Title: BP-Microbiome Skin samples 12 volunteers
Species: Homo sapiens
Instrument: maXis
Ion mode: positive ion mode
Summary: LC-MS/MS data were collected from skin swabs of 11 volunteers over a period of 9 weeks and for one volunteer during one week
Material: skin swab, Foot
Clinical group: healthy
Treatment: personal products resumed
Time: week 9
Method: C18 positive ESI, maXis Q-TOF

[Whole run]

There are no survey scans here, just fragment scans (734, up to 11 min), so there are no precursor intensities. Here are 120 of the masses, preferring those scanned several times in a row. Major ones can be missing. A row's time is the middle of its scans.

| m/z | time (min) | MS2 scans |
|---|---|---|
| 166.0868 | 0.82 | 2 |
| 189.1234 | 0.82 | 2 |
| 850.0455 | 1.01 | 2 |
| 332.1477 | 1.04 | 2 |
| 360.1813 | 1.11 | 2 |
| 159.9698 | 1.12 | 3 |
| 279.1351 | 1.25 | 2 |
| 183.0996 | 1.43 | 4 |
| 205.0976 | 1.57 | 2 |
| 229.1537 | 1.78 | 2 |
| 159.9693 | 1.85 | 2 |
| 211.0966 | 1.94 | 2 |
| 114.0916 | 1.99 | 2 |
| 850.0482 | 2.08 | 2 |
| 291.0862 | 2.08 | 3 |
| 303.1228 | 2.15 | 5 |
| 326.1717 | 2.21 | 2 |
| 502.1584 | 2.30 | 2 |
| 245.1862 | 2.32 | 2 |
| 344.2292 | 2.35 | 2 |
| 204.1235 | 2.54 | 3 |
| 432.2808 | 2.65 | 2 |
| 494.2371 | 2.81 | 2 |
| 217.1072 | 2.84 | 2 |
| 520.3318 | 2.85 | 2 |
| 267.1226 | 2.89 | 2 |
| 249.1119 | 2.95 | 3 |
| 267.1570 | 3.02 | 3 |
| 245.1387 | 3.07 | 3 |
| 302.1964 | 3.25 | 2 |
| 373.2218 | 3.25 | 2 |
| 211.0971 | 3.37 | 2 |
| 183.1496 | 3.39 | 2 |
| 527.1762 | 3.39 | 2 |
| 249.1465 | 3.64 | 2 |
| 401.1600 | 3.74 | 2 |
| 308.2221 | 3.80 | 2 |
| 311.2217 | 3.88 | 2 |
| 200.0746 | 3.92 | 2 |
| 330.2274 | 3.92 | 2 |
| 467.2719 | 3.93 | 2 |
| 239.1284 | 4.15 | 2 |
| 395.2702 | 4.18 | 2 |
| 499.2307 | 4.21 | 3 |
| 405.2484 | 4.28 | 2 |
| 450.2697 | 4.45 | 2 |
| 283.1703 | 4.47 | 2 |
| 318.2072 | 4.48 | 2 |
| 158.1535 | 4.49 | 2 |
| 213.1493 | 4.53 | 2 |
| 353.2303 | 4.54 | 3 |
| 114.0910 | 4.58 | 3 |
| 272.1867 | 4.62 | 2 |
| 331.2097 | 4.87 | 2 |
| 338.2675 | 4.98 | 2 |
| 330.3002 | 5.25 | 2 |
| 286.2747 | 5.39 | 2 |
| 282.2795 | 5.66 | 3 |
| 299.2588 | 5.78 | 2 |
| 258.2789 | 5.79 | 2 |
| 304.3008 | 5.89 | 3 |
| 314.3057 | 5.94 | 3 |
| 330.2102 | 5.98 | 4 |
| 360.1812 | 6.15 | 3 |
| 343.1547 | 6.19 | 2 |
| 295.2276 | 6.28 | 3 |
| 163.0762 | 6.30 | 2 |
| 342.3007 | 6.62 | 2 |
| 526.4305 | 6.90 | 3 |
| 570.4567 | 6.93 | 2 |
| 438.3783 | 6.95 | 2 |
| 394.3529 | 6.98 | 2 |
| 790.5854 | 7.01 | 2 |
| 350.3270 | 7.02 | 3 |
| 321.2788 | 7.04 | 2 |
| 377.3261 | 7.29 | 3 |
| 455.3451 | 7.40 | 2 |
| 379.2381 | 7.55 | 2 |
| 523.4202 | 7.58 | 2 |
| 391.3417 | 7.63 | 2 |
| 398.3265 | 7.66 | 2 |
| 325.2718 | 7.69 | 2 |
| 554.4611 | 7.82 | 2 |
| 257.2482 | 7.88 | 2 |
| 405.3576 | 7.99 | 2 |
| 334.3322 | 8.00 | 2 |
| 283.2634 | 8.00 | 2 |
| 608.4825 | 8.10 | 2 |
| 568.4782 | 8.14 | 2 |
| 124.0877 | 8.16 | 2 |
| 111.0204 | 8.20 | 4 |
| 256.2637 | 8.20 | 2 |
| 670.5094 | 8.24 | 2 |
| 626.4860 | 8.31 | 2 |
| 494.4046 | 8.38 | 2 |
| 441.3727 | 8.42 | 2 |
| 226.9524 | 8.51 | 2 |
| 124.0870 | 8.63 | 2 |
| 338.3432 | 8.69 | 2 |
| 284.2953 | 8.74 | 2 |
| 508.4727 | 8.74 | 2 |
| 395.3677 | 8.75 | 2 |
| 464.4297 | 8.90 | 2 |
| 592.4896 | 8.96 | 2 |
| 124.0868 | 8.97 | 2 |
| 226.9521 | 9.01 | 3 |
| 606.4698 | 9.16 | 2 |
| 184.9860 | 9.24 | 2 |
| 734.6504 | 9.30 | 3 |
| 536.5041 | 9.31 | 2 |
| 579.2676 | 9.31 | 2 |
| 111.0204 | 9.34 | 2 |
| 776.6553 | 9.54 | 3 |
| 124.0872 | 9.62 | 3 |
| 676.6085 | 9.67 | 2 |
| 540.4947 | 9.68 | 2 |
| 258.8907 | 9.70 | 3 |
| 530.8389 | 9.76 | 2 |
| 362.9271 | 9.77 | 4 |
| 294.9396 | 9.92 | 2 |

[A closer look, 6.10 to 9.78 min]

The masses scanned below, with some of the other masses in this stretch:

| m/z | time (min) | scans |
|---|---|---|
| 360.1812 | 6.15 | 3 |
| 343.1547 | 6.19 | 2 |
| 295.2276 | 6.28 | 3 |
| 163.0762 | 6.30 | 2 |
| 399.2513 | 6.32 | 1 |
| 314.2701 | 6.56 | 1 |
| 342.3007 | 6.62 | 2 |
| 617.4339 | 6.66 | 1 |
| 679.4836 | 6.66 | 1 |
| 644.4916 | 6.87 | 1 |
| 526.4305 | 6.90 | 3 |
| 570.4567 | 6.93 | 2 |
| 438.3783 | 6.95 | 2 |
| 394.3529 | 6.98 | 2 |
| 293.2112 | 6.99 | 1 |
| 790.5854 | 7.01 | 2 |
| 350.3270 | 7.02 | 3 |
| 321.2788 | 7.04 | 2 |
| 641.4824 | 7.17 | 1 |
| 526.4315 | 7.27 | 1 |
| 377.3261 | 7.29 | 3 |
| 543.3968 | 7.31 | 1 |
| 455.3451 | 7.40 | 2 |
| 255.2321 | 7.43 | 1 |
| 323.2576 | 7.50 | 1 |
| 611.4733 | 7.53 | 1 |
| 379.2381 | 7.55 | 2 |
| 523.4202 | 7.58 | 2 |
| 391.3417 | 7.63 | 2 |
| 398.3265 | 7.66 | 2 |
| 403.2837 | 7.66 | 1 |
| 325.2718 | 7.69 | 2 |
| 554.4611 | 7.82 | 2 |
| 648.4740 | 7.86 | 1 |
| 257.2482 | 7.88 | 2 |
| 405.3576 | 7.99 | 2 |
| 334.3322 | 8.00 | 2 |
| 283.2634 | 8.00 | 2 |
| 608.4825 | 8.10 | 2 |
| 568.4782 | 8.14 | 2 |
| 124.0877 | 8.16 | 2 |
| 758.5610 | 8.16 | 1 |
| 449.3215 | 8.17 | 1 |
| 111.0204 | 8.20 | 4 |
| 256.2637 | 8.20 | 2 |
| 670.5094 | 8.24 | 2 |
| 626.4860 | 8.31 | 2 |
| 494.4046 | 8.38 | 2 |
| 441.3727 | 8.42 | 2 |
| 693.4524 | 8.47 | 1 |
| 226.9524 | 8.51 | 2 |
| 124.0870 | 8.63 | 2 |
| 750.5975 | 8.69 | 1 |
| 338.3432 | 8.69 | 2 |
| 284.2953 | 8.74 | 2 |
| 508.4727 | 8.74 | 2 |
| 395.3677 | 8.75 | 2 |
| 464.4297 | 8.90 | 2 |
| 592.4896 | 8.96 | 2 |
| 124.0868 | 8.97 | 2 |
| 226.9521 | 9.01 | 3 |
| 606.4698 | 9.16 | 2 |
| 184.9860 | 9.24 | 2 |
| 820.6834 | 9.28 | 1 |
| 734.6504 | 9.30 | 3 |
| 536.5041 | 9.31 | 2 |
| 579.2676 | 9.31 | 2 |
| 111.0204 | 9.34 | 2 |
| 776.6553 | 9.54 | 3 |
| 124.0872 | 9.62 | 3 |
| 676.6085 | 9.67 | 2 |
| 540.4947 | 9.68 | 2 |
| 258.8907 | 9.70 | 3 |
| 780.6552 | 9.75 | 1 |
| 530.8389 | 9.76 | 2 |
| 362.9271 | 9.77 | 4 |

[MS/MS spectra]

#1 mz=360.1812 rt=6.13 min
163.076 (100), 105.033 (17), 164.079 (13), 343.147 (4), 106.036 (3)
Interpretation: Ion formula C20H26NO5+; adduct and structure open. This scan alone may not settle the call. Estimated probability 0.92.
Annotated peaks:
- 163.076 C10H11O2+
- 105.033 C7H5O+

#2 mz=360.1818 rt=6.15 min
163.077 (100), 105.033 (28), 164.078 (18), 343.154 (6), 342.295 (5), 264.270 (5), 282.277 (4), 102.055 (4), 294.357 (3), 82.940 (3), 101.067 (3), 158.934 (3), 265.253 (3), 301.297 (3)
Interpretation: Ion formula C20H26NO5+; adduct and structure open. This scan alone may not settle the call.

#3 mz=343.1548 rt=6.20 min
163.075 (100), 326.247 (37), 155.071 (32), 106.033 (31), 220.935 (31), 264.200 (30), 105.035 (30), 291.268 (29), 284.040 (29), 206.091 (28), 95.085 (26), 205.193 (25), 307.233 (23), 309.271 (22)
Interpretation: Ion formula C20H23O5+; adduct and structure open. This scan alone may not settle the call. Some main peaks are unassigned, so the spectrum may be mixed.

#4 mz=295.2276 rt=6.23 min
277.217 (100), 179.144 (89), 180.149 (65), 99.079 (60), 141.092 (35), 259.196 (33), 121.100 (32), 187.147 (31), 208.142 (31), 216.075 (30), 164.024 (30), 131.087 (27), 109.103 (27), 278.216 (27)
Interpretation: Ion formula C18H31O3+; adduct and structure open. Some main peaks are unassigned, so the spectrum may be mixed.

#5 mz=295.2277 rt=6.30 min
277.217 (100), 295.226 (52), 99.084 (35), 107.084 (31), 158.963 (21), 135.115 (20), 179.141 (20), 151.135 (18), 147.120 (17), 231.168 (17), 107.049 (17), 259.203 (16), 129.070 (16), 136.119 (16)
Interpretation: Ion formula C18H31O3+; adduct and structure open. Some main peaks are unassigned, so the spectrum may be mixed.

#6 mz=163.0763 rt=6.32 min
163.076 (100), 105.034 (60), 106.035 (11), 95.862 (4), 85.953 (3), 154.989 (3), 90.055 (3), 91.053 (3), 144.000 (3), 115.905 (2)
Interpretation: Ion formula C10H11O2+; adduct and structure open. This scan alone may not settle the call. Estimated probability 0.98.
Annotated peaks:
- 163.076 C10H11O2+ precursor
- 105.034 C7H5O+ loss of C3H6O
Ranked candidates for C10H10O2 [M+H]+:
- Allyl benzoate, C=CCOC(=O)c1ccccc1, p=26%
- Benzoylacetone, CC(=O)CC(=O)c1ccccc1, p=16%
- cyclopropyl benzoate, O=C(OC1CC1)c1ccccc1, p=5%
- 2-(oxiran-2-yl)-1-phenylethanone, O=C(CC1CO1)c1ccccc1, p=3%
- not listed, p=50%

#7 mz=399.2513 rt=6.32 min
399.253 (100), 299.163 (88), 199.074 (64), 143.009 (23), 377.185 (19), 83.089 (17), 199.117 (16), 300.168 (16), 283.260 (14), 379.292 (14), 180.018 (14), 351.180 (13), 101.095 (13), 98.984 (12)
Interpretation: Likely Tri(butoxyethyl)phosphate, CCCCOCCOP(=O)(OCCOCCCC)OCCOCCCC or a close isomer (C18H39O7P, [M+H]+).

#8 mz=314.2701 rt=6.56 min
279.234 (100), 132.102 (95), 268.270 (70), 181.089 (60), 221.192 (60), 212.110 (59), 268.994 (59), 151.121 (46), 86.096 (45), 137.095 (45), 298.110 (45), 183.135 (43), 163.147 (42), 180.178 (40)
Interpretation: Tentative composition C18H36NO3+. Some main peaks are unassigned, so the spectrum may be mixed.

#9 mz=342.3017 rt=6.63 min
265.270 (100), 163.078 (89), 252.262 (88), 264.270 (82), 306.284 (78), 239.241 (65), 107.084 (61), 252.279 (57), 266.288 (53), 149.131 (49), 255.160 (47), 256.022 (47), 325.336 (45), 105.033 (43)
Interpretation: Ion formula C20H40NO3+; adduct and structure open. This scan alone may not settle the call. Some main peaks are unassigned, so the spectrum may be mixed.

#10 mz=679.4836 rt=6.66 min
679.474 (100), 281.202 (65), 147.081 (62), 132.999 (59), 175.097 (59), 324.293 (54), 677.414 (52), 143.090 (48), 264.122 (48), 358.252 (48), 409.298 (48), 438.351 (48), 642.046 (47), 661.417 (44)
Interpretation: Tentative composition C35H68NO11+. What was isolated is the M+1 isotope of that ion.

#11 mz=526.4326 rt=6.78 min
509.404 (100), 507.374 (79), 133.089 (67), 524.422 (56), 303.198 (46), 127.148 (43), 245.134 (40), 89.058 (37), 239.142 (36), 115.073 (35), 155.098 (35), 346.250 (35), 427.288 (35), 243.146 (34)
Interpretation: Tentative composition C27H60NO8+. This scan alone may not settle the call. Some main peaks are unassigned, so the spectrum may be mixed.

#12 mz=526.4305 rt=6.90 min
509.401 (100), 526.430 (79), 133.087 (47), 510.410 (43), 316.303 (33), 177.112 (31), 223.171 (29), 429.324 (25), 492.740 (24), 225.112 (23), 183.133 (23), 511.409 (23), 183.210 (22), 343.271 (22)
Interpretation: Tentative composition C27H60NO8+. This scan alone may not settle the call.

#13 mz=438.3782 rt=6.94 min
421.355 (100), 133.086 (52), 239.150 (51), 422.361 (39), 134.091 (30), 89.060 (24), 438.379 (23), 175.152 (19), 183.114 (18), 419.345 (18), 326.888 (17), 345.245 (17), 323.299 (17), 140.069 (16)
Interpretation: Ion formula C23H52NO6+; adduct and structure open. This scan alone may not settle the call.

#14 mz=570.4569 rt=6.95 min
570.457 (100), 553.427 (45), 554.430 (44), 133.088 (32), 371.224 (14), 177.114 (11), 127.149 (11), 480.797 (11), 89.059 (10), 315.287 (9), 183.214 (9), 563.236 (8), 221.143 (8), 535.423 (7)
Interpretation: Tentative composition C29H64NO9+. The call may need more than this one scan. Estimated probability 0.59.
Annotated peaks:
- 570.457 C29H64NO9+ precursor
- 554.430 C28H60NO9+ loss of CH4
- 553.427 C29H61O9+ loss of NH3
- 535.423 C29H59O8+ loss of H2O + NH3
- 371.224 C16H35O9+
- 127.149 C9H19+
- 89.059 C4H9O2+

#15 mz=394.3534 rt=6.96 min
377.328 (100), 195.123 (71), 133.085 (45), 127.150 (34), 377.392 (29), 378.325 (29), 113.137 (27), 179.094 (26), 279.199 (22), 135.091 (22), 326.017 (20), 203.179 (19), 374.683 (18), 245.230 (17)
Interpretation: Ion formula C21H48NO5+; adduct and structure open. This scan alone may not settle the call.

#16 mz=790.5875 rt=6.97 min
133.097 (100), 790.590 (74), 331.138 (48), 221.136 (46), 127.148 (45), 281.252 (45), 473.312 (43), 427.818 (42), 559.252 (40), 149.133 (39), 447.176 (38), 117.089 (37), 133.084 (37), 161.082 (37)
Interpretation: Tentative composition C39H84NO14+. The call may need more than this one scan. Some main peaks are unassigned, so the spectrum may be mixed.

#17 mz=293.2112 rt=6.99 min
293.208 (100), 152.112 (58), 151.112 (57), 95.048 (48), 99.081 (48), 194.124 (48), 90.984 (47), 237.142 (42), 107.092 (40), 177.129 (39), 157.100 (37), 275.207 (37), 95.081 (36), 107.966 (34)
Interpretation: Tentative composition C18H29O3+. Some main peaks are unassigned, so the spectrum may be mixed.

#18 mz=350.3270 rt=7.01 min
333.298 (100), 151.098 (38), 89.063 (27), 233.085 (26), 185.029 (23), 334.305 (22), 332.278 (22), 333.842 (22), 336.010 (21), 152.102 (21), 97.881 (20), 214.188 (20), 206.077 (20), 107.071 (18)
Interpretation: [M+NH4]+ of C19H40O4; a weak lead is 2-[2-(2-tridecoxyethoxy)ethoxy]ethanol, CCCCCCCCCCCCCOCCOCCOCCO or something close to it. Some main peaks are unassigned, so the spectrum may be mixed.

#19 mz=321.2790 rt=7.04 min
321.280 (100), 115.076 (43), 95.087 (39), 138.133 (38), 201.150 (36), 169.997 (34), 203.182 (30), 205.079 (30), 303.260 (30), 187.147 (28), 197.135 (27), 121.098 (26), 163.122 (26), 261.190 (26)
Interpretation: Tentative composition C21H37O2+. Some main peaks are unassigned, so the spectrum may be mixed.

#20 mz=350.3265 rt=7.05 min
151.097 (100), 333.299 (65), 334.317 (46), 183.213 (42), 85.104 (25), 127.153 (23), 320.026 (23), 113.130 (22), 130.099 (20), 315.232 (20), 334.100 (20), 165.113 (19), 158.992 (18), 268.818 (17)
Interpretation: Tentative composition C19H44NO4+.

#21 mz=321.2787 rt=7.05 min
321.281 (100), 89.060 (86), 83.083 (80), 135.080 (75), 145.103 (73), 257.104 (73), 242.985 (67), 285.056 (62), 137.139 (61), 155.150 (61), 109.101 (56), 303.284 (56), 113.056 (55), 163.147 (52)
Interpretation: Tentative composition C21H37O2+. This scan alone may not settle the call. Some main peaks are unassigned, so the spectrum may be mixed.

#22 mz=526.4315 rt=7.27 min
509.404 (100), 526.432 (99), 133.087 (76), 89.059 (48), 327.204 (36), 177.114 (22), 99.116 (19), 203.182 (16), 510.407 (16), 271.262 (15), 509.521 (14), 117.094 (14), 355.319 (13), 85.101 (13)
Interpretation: Tentative composition C27H60NO8+. This scan alone may not settle the call. Estimated probability 0.90.
Annotated peaks:
- 526.432 C27H60NO8+ precursor
- 509.404 C27H57O8+ loss of NH3
- 327.204 C14H31O8+
- 271.262 C17H35O2+
- 99.116 C7H15+
- 85.101 C6H13+

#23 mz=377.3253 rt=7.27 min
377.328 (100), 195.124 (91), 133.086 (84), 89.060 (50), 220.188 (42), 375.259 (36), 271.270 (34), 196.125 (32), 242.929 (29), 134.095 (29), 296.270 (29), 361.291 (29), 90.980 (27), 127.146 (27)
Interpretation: Tentative composition C21H45O5+.

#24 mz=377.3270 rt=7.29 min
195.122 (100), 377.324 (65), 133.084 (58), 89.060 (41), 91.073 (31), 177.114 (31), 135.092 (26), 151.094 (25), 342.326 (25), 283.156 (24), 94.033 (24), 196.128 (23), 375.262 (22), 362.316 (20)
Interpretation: Ion C21H45O5+, likely [M+H]+ of C21H44O5; structure open. Some main peaks are unassigned, so the spectrum may be mixed.

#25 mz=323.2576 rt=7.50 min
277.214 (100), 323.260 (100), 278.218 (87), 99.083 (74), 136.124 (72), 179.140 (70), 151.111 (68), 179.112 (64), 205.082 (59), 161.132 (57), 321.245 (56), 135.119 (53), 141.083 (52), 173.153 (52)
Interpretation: Tentative composition C20H35O3+. Some main peaks are unassigned, so the spectrum may be mixed.

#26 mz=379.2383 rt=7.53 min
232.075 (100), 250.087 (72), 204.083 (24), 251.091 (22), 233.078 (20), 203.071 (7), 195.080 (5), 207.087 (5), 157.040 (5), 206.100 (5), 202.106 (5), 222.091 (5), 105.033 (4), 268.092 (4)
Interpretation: Tentatively Octocrylene, CCCCC(CC)COC(=O)C(C#N)=C(c1ccccc1)c1ccccc1 (C24H27NO2, [M+NH4]+). Some main peaks are unassigned, so the spectrum may be mixed.

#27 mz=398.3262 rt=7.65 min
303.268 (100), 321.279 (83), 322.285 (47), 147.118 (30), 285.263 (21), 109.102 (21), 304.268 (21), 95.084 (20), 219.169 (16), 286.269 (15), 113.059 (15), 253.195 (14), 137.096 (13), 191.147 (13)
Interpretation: Tentative composition C23H44NO4+. Estimated probability 0.76.
Annotated peaks:
- 321.279 C21H37O2+ loss of C2H7NO2
- 303.268 C21H35O+
- 147.118 C11H15+
- 137.096 C9H13O+
- 113.059 C6H9O2+
- 109.102 C8H13+
Ranked candidates for C23H40O4 [M+NH4]+:
- Persin, CCCCCC=CCC=CCCCCCCCC(=O)CC(O)COC(C)=O, p=18%
- not listed, p=82%

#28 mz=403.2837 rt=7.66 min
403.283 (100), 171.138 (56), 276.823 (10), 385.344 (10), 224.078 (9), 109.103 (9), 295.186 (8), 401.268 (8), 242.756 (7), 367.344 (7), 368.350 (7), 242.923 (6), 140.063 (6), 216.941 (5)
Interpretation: Tentative composition C23H40NaO4+. Another ion of the same compound would help confirm this.

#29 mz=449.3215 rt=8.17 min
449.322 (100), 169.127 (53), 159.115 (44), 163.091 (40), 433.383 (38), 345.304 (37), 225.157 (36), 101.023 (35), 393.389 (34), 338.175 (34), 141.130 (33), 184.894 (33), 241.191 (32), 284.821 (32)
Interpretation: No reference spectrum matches. No formula scored well. By mass alone: 101.023 C4H5O3+.

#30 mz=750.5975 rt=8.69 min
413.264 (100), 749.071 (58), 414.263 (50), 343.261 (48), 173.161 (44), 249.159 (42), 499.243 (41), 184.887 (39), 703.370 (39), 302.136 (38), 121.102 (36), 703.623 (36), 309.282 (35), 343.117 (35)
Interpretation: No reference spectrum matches. No formula scored well. By mass alone: 121.102 C9H13+.

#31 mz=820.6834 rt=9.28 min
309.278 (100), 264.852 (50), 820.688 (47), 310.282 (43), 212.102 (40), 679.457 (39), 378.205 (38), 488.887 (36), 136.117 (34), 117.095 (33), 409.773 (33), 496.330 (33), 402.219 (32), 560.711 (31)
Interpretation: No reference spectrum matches. No formula scored well.

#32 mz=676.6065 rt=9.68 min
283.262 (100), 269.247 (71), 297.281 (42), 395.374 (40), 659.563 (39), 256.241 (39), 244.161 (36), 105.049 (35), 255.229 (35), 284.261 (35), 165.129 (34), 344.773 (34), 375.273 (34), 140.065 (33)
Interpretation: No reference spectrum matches. No formula scored well. By mass alone: 165.129 C11H17O+.

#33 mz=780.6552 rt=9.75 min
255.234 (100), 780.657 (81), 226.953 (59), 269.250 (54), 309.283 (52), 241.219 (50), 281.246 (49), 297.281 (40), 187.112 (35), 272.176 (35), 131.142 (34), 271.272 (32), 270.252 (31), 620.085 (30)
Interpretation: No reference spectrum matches. No formula scored well. By mass alone: 131.142 C8H19O+.

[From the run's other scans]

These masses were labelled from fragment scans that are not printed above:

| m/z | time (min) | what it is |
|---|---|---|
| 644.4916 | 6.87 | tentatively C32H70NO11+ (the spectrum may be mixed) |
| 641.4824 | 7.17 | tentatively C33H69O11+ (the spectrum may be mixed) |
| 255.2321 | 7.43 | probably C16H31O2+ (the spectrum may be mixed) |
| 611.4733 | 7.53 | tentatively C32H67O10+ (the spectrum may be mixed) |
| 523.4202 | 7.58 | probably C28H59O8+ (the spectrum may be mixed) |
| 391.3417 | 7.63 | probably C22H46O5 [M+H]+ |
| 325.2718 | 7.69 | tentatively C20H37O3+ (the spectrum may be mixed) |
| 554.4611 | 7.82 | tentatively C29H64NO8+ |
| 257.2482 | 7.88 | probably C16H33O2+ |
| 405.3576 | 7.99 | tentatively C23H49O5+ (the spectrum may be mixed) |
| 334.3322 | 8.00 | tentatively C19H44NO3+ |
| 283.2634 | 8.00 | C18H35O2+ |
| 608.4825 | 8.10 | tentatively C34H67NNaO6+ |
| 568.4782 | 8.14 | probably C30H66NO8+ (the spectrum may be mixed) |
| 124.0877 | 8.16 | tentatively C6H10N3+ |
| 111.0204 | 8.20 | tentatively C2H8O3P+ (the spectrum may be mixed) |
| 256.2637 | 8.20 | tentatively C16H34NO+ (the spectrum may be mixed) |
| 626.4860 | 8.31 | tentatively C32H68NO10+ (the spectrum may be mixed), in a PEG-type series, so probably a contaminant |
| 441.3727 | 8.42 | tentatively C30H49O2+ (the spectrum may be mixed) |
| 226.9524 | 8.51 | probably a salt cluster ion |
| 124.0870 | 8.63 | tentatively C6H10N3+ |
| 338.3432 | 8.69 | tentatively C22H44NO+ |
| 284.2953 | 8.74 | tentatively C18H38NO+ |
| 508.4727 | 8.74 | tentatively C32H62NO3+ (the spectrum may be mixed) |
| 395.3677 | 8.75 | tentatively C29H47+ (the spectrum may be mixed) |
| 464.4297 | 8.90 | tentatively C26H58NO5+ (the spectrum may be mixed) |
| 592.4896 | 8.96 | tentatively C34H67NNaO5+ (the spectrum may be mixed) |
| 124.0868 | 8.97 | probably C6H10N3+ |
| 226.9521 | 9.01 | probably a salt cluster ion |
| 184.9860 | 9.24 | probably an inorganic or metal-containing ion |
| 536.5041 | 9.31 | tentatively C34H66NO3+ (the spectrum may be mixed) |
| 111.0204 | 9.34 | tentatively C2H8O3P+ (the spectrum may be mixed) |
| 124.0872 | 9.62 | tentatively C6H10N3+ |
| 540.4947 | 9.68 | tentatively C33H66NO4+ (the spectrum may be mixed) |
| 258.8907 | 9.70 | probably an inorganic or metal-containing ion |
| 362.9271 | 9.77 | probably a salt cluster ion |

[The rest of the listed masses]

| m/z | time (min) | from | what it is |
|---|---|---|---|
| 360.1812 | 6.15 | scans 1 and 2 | probably C20H26NO5+ |
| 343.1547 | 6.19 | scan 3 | probably C20H23O5+ (the spectrum may be mixed) |
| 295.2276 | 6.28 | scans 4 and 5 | probably C18H31O3+ (the spectrum may be mixed) |
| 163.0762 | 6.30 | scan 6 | probably C10H11O2+ |
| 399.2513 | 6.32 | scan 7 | likely Tri(butoxyethyl)phosphate or an isomer, C18H39O7P [M+H]+, usually a lab contaminant |
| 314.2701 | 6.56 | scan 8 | tentatively C18H36NO3+ (the spectrum may be mixed) |
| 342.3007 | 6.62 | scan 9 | probably C20H40NO3+ (the spectrum may be mixed) |
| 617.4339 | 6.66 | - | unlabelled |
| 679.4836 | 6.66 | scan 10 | perhaps an isotope peak of C35H68NO11+ |
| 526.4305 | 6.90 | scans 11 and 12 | tentatively C27H60NO8+ (the spectrum may be mixed) |
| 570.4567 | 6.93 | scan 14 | tentatively C29H64NO9+ |
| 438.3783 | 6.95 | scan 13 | probably C23H52NO6+ |
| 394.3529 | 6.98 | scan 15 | probably C21H48NO5+ |
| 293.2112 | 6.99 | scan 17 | tentatively C18H29O3+ (the spectrum may be mixed) |
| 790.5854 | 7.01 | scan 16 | tentatively C39H84NO14+ (the spectrum may be mixed) |
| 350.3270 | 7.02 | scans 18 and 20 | tentatively 2-[2-(2-tridecoxyethoxy)ethoxy]ethanol or an isomer, C19H40O4 [M+NH4]+ (the spectrum may be mixed), usually a lab contaminant |
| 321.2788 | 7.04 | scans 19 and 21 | tentatively C21H37O2+ (the spectrum may be mixed) |
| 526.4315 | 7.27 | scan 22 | tentatively C27H60NO8+ |
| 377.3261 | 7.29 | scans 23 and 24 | probably C21H44O5 [M+H]+ (the spectrum may be mixed) |
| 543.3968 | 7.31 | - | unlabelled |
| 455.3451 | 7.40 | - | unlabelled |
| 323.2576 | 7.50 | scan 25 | tentatively C20H35O3+ (the spectrum may be mixed) |
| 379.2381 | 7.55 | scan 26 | tentatively Octocrylene, C24H27NO2 [M+NH4]+ (the spectrum may be mixed), usually a lab contaminant |
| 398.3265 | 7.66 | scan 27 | tentatively C23H44NO4+ |
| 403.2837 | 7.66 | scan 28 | tentatively C23H40NaO4+ |
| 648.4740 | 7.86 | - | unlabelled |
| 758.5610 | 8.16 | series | likely a PEG-type polymer or detergent, in a series 44.026 Da apart in neutral mass |
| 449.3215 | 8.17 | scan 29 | unlabelled |
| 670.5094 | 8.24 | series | likely a PEG-type polymer or detergent, in a series 44.026 Da apart in neutral mass |
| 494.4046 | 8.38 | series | likely a PEG-type polymer or detergent, in a series 44.026 Da apart in neutral mass |
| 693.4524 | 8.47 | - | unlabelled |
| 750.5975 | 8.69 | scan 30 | unlabelled |
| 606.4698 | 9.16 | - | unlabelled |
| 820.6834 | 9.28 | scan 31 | unlabelled |
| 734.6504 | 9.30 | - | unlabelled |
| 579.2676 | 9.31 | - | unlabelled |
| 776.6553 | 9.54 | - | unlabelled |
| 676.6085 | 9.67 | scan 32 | unlabelled |
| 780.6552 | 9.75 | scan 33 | unlabelled |
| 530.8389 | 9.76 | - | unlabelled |